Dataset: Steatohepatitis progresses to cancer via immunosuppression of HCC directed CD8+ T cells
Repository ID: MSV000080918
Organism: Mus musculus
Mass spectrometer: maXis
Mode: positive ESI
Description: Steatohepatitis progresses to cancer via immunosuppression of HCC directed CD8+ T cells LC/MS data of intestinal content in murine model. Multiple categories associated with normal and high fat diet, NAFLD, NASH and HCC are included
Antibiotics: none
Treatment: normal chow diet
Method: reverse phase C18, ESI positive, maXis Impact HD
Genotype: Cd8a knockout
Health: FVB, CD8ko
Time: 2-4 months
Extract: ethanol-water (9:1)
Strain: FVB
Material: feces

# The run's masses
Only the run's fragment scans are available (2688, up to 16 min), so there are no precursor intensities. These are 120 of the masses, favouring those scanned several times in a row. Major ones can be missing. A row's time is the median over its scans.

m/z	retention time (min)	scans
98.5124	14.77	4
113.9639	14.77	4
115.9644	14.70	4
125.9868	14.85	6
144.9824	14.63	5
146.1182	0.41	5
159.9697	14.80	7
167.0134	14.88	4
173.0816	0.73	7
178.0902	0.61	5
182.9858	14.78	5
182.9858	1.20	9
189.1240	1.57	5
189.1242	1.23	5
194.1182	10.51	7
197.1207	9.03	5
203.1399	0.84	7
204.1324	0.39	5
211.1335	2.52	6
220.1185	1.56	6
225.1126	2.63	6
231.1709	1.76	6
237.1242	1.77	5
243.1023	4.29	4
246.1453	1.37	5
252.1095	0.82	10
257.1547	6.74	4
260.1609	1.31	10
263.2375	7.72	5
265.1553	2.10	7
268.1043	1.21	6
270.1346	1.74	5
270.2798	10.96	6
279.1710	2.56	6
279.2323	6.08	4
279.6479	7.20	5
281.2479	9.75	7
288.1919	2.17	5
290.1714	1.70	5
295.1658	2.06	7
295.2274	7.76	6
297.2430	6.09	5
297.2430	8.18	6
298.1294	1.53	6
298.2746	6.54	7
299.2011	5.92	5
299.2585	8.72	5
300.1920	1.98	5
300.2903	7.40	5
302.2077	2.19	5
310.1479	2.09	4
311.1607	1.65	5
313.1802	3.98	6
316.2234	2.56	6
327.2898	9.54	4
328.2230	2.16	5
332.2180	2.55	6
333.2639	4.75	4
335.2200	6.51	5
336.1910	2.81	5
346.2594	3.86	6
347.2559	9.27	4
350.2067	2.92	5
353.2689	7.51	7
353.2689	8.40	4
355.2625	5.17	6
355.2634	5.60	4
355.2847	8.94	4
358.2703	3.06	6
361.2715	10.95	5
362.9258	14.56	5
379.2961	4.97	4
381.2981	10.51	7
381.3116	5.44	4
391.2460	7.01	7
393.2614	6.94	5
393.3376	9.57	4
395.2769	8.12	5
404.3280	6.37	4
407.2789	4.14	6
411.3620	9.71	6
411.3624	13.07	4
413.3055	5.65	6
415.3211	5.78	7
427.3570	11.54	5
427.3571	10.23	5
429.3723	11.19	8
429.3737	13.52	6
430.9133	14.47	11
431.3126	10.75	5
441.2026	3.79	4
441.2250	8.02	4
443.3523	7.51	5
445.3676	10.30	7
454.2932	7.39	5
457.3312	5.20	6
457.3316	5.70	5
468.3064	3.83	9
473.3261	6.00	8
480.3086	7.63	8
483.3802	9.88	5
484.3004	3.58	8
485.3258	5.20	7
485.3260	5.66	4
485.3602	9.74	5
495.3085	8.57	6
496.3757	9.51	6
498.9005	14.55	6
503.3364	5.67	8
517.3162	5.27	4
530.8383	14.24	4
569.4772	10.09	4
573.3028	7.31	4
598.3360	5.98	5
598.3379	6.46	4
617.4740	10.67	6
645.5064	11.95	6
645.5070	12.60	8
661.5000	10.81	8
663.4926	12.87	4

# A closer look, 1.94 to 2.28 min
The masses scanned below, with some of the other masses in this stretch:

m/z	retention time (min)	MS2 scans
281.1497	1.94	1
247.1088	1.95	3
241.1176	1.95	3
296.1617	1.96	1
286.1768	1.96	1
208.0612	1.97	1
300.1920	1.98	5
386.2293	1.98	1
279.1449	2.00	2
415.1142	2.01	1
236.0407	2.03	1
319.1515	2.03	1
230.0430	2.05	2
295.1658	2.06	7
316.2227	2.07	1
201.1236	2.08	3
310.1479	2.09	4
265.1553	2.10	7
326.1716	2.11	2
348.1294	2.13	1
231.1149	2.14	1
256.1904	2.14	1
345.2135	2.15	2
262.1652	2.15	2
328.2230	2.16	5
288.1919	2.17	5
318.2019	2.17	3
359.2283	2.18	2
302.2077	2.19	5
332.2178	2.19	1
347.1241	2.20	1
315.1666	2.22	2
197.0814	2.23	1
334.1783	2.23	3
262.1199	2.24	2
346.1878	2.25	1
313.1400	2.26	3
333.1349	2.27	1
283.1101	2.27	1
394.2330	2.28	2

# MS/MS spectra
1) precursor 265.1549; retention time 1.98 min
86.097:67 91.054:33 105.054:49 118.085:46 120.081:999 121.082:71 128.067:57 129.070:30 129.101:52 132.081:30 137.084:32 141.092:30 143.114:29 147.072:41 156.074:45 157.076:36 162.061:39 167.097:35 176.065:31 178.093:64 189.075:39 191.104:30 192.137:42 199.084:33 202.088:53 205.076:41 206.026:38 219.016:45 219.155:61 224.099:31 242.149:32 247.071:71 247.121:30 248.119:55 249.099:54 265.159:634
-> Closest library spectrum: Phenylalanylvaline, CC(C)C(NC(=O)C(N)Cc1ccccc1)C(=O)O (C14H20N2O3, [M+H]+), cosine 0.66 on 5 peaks; too weak to name it. Ranked ion formulas (unconfirmed): C14H21N2O3+, score 0.25. Fragments with one fitting formula: 120.081 C8H10N+, 86.097 C5H12N+. Commonly read as 120.081 (phenylalanine immonium), though other structures fit.

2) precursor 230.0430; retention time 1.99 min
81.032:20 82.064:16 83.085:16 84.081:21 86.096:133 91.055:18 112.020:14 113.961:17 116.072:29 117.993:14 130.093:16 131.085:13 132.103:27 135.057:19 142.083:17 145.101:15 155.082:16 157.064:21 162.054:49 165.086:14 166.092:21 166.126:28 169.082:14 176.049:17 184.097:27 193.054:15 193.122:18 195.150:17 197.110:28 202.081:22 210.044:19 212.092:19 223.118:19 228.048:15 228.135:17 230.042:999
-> Composition C10H9NNaO4+; not identified further. This ion alone may not settle the call.

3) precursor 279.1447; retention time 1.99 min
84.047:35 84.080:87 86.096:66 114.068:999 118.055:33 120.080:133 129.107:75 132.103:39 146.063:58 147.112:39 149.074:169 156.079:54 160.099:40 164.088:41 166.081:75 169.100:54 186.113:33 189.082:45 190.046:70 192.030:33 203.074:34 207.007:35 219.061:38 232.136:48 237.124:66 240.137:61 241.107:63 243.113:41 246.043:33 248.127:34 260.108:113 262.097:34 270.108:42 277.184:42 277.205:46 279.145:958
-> Ion formula probably C13H19N4O3+. This scan alone may not settle the call.
Peaks: 86.096 = C5H12N+ | 120.080 = C8H10N+ | 237.124 = C12H17N2O3+ | 279.145 = C13H19N4O3+ (precursor)

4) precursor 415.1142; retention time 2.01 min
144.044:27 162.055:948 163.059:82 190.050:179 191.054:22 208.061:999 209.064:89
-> Composition C20H19N2O8+; not identified further.
Peaks: 162.055 = C9H8NO2+ | 190.050 = C10H8NO3+ | 208.061 = C10H10NO4+

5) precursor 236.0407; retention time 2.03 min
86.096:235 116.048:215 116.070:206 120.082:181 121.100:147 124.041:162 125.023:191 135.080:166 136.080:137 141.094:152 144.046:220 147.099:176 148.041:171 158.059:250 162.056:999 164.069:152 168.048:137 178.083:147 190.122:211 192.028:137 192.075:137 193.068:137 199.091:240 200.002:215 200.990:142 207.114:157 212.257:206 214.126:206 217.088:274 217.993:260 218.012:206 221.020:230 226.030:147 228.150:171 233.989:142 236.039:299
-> Fragments with one fitting formula: 116.070 C5H10NO2+.

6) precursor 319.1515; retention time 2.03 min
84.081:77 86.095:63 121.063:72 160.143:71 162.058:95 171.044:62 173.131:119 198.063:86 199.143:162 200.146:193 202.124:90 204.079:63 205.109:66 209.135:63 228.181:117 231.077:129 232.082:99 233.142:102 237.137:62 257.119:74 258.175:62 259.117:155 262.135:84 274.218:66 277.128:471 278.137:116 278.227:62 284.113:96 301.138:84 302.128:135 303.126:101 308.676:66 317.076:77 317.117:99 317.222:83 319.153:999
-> Ion formula probably C14H19N6O3+. This scan alone may not settle the call.

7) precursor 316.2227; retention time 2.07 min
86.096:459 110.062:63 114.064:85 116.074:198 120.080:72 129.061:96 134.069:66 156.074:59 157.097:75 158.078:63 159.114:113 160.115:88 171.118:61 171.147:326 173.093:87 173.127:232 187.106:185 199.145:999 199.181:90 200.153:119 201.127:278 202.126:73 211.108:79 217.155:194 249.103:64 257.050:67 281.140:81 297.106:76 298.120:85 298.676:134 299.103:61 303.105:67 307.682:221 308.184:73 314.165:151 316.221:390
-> C15H30N3O4+; most likely C15H29N3O4 as [M+H]+. No structure assigned. This scan alone may not settle the call.
Peaks: 86.096 = C5H12N+ | 157.097 = C7H13N2O2+ | 159.114 = C7H15N2O2+ | 171.118 = C13H15+ | 173.093 = C7H13N2O3+ | 199.145 = C10H19N2O2+ | 199.181 = C11H23N2O+ | 217.155 = C10H21N2O3+ | 316.221 = C15H30N3O4+ (precursor)

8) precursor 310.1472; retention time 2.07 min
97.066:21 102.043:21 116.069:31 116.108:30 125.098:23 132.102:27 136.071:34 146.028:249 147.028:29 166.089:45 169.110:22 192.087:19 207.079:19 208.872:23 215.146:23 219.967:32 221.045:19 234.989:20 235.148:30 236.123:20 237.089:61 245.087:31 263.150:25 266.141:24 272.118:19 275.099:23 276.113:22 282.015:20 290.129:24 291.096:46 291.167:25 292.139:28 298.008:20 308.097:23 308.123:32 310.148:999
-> Ranked ion formulas (unconfirmed): C16H24NO3S+, score 0.43. Fragments with one fitting formula: 116.108 C6H14NO+, 97.066 C6H9O+.

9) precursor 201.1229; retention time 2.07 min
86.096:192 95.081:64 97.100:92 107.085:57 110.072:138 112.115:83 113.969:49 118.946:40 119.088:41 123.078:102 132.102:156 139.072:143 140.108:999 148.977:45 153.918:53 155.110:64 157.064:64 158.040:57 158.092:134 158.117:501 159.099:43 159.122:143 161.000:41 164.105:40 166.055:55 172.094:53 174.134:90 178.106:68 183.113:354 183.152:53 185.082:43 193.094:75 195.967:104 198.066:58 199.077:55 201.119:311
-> C9H17N2O3+; most likely C9H16N2O3 as [M+H]+. No structure assigned.
Peaks: 86.096 = C5H12N+ | 107.085 = C8H11+ | 123.078 = C3H11N2O3+ | 132.102 = C6H14NO2+ | 140.108 = C8H14NO+ | 158.117 = C8H16NO2+ | 183.113 = C9H15N2O2+

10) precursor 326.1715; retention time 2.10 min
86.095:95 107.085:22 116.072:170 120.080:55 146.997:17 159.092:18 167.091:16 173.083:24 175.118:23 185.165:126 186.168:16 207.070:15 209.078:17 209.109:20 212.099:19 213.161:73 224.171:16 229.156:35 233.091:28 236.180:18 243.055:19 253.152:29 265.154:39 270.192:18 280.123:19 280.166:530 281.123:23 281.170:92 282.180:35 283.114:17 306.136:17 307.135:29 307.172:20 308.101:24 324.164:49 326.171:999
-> Ion formula probably C15H24N3O5+. This scan alone may not settle the call.
Peaks: 86.095 = C5H12N+ | 107.085 = C8H11+ | 116.072 = C5H10NO2+ | 120.080 = C8H10N+ | 185.165 = C10H21N2O+ | 213.161 = C11H21N2O2+ | 229.156 = C11H21N2O3+ | 233.091 = C12H13N2O3+ | 265.154 = C14H21N2O3+ | 280.166 = C14H22N3O3+ | 282.180 = C14H24N3O3+ | 326.171 = C15H24N3O5+ (precursor)

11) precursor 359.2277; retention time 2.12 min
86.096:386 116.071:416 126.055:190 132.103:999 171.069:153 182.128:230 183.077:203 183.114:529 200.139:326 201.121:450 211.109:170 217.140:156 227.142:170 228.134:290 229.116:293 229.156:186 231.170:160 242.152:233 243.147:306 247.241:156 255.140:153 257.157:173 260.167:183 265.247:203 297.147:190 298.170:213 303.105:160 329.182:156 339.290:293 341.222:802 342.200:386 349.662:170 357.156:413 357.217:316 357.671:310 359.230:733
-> Composition C16H31N4O5+; not identified further. This scan alone may not settle the call.

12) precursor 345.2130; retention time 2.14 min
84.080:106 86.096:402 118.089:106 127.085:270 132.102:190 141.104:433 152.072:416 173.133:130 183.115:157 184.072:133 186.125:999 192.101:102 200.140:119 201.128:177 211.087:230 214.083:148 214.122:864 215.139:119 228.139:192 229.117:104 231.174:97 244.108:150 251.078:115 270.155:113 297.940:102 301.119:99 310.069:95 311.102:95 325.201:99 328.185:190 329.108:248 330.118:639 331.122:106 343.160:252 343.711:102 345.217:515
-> Losses from the precursor: NH3 to 328.185. Fragments with one fitting formula: 173.133 C13H17+, 152.072 C8H10NO2+, 86.096 C5H12N+, 84.080 C5H10N+.

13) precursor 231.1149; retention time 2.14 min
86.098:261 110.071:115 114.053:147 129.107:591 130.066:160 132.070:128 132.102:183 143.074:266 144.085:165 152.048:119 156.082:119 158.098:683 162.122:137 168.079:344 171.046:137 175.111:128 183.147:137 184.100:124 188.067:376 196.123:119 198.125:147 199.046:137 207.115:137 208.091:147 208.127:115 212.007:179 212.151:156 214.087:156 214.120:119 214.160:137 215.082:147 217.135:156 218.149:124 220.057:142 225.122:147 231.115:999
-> Composition C13H15N2O2+; not identified further. This scan alone may not settle the call. Much of the strong signal is not assigned to this ion.

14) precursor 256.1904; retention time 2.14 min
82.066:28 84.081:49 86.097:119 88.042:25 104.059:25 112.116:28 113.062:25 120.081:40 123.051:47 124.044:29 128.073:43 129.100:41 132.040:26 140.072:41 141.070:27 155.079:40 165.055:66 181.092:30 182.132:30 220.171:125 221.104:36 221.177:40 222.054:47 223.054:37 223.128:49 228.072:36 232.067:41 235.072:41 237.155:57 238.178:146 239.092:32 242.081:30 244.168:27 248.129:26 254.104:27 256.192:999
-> C14H26NO3+; most likely C14H25NO3 as [M+H]+. No structure assigned.

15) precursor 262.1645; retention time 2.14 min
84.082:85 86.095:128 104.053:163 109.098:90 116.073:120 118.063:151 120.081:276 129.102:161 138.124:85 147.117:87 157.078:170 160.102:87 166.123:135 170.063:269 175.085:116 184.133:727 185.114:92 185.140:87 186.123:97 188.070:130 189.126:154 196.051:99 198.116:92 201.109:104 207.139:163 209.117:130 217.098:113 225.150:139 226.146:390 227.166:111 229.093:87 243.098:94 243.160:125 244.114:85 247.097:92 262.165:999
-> Ion formula probably C12H24NO5+. This scan alone may not settle the call.

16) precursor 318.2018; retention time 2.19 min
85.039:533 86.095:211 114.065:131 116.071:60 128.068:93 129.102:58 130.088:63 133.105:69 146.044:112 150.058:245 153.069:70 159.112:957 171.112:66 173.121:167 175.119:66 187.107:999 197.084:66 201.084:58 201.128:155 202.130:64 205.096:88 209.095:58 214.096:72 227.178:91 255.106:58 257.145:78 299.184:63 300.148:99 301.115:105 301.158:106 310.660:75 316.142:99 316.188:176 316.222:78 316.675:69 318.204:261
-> C14H28N3O5+; most likely C14H27N3O5 as [M+H]+. No structure assigned. This scan alone may not settle the call.
Peaks: 85.039 = C3H5N2O+ | 114.065 = C4H8N3O+ | 116.071 = C5H10NO2+ | 129.102 = C6H13N2O+ | 146.044 = C5H8NO4+ | 159.112 = C7H15N2O2+ | 173.121 = C12H15N+• | 187.107 = C8H15N2O3+ | 201.128 = C12H15N3+• | 205.096 = C11H13N2O2+ | 318.204 = C14H28N3O5+ (precursor)

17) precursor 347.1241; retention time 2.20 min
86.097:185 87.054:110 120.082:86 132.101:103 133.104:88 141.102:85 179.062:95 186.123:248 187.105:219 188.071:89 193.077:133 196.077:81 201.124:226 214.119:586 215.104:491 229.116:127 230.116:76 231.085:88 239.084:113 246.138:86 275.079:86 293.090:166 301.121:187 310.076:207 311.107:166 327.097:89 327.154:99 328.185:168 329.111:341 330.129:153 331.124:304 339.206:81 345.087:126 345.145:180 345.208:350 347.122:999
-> Ion formula probably C17H19N2O6+.

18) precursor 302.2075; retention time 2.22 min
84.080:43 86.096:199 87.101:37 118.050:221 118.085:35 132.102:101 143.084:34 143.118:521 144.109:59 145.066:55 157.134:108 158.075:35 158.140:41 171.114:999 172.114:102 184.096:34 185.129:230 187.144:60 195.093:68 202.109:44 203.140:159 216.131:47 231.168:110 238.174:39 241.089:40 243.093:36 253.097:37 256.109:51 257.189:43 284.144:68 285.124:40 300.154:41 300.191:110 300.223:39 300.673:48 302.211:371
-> Ion formula probably C14H28N3O4+.
Peaks: 84.080 = C5H10N+ | 86.096 = C5H12N+ | 118.050 = C4H8NO3+ | 132.102 = C6H14NO2+ | 143.118 = C7H15N2O+ | 145.066 = C10H9O+ | 157.134 = C8H17N2O+ | 171.114 = C8H15N2O2+ | 172.114 = C12H14N+ | 185.129 = C9H17N2O2+ | 187.144 = C9H19N2O2+ | 202.109 = C9H16NO4+ | 203.140 = C9H19N2O3+ | 302.211 = C14H28N3O4+ (precursor)
Structure candidates for C14H27N3O4 [M+H]+, most likely first: Ala-Val-Leu, CC(C)CC(NC(=O)C(NC(=O)C(C)N)C(C)C)C(=O)O: 0.15 | Gly-Ile-Ile, CCC(C)C(NC(=O)C(NC(=O)CN)C(C)CC)C(=O)O: 0.09 | Gly-Leu-Ile, CCC(C)C(NC(=O)C(CC(C)C)NC(=O)CN)C(=O)O: 0.07 | Gly-Leu-Leu, CC(C)CC(NC(=O)C(CC(C)C)NC(=O)CN)C(=O)O: 0.06 | Gly-Ile-Leu, CCC(C)C(NC(=O)CN)C(=O)NC(CC(C)C)C(=O)O: 0.06 | not listed: 0.57

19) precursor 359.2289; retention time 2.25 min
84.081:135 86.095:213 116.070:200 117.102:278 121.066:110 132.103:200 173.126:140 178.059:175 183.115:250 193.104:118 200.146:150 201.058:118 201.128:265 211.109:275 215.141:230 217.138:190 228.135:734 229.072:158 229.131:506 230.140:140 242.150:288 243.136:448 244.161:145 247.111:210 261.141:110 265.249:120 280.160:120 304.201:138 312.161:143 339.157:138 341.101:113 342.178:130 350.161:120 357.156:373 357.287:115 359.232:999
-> Ion formula probably C16H31N4O5+.
Peaks: 84.081 = C5H10N+ | 116.070 = C5H10NO2+ | 117.102 = C5H13N2O+ | 121.066 = C8H9O+ | 132.103 = C6H14NO2+ | 201.128 = C14H17O+ | 211.109 = C10H15N2O3+ | 215.141 = C10H19N2O3+ | 228.135 = C10H18N3O3+ | 229.131 = C9H17N4O3+ | 242.150 = C11H20N3O3+ | 359.232 = C16H31N4O5+ (precursor)
Structure candidates for C16H30N4O5 [M+H]+, most likely first: Leu-Asn-Ile, CCC(C)C(NC(=O)C(CC(N)=O)NC(=O)C(N)CC(C)C)C(=O)O: 0.10 | Val-Gln-Leu, CC(C)CC(NC(=O)C(CCC(N)=O)NC(=O)C(N)C(C)C)C(=O)O: 0.09 | not listed: 0.81

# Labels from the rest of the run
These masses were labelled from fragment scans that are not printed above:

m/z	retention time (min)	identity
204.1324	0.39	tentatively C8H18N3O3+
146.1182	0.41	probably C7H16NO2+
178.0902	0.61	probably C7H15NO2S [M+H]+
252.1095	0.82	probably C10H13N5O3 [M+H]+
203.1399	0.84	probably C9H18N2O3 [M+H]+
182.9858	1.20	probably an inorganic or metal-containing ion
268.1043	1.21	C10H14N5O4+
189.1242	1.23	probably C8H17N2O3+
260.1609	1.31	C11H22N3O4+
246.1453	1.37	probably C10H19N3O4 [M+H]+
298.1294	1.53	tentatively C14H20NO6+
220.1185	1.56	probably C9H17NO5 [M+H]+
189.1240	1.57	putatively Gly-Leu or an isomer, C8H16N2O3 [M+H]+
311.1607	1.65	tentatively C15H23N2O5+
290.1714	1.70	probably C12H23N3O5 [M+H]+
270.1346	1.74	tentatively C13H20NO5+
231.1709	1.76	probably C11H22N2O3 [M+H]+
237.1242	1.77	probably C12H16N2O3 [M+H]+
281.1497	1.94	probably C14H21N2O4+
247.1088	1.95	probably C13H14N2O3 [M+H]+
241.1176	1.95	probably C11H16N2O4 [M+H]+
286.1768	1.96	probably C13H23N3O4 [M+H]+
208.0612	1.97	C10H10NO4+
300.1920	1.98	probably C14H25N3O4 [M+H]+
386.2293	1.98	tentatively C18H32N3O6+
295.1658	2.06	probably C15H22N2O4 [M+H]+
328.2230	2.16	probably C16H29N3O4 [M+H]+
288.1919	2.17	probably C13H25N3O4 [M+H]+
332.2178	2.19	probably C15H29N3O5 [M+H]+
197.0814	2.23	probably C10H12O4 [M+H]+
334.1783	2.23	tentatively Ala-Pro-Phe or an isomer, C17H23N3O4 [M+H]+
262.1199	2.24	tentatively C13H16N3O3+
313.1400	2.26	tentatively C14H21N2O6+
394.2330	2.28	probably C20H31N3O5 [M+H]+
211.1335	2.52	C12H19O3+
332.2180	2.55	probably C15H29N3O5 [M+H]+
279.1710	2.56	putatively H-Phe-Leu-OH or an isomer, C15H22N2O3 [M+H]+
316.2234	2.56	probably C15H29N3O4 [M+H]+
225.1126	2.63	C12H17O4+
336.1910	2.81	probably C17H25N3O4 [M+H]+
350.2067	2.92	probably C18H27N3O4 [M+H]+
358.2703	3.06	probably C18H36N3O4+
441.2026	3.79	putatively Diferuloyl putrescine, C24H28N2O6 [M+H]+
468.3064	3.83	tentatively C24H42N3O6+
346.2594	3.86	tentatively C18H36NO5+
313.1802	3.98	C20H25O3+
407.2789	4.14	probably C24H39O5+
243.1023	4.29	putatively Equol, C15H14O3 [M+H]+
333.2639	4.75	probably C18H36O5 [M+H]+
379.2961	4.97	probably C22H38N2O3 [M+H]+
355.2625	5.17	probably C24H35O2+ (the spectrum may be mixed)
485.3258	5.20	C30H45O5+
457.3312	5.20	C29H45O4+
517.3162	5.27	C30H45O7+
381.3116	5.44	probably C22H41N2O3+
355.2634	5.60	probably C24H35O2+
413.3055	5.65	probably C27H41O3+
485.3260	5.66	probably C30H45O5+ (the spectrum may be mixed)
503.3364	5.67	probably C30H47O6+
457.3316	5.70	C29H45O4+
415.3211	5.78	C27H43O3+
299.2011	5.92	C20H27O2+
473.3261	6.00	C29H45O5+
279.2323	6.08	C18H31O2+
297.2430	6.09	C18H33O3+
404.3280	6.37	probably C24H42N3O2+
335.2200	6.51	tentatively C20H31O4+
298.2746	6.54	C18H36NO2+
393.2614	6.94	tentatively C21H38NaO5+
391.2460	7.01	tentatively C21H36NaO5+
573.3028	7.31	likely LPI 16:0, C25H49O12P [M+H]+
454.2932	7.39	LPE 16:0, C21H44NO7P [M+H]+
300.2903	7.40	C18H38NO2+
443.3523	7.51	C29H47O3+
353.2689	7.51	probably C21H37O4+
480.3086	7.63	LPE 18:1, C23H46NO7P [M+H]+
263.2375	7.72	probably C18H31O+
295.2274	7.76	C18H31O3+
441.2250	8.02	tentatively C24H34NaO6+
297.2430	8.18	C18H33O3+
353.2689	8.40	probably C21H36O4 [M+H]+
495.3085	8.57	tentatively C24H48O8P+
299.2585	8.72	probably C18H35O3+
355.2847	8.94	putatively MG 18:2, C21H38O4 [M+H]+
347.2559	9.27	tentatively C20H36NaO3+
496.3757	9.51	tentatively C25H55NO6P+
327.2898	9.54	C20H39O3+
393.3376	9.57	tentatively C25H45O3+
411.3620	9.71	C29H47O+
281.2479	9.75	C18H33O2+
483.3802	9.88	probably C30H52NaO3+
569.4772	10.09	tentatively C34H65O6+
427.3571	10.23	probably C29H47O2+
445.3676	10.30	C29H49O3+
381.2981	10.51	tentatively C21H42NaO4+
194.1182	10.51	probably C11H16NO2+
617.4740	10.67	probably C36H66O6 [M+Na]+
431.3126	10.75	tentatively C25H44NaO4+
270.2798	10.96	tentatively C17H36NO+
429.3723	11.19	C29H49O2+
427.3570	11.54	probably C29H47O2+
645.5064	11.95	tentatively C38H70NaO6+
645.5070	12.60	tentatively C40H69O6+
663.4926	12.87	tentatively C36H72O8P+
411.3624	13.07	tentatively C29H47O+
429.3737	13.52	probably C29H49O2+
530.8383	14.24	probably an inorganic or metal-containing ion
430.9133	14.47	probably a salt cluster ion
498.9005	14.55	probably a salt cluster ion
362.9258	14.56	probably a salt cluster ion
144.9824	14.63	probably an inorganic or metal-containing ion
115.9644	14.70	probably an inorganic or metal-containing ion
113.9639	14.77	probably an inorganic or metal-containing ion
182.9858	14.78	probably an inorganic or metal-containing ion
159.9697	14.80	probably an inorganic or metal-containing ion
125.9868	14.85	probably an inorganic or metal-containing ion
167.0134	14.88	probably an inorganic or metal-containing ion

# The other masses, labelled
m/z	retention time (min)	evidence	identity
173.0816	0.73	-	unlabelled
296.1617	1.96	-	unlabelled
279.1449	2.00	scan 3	tentatively C13H19N4O3+
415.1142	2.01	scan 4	C20H19N2O8+
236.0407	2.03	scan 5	unlabelled
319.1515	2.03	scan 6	tentatively C14H19N6O3+
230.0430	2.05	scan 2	probably C10H9NNaO4+
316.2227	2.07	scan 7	probably C15H29N3O4 [M+H]+
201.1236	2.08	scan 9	probably C9H16N2O3 [M+H]+
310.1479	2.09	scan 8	unlabelled
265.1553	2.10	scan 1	unlabelled
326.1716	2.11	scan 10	tentatively C15H24N3O5+
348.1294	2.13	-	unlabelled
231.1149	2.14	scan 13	probably C13H15N2O2+ (the spectrum may be mixed)
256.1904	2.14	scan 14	probably C14H25NO3 [M+H]+
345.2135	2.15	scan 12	unlabelled
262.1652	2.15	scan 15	tentatively C12H24NO5+
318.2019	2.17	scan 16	probably C14H27N3O5 [M+H]+
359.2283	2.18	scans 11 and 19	probably C16H31N4O5+
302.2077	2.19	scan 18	tentatively C14H28N3O4+
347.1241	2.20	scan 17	tentatively C17H19N2O6+
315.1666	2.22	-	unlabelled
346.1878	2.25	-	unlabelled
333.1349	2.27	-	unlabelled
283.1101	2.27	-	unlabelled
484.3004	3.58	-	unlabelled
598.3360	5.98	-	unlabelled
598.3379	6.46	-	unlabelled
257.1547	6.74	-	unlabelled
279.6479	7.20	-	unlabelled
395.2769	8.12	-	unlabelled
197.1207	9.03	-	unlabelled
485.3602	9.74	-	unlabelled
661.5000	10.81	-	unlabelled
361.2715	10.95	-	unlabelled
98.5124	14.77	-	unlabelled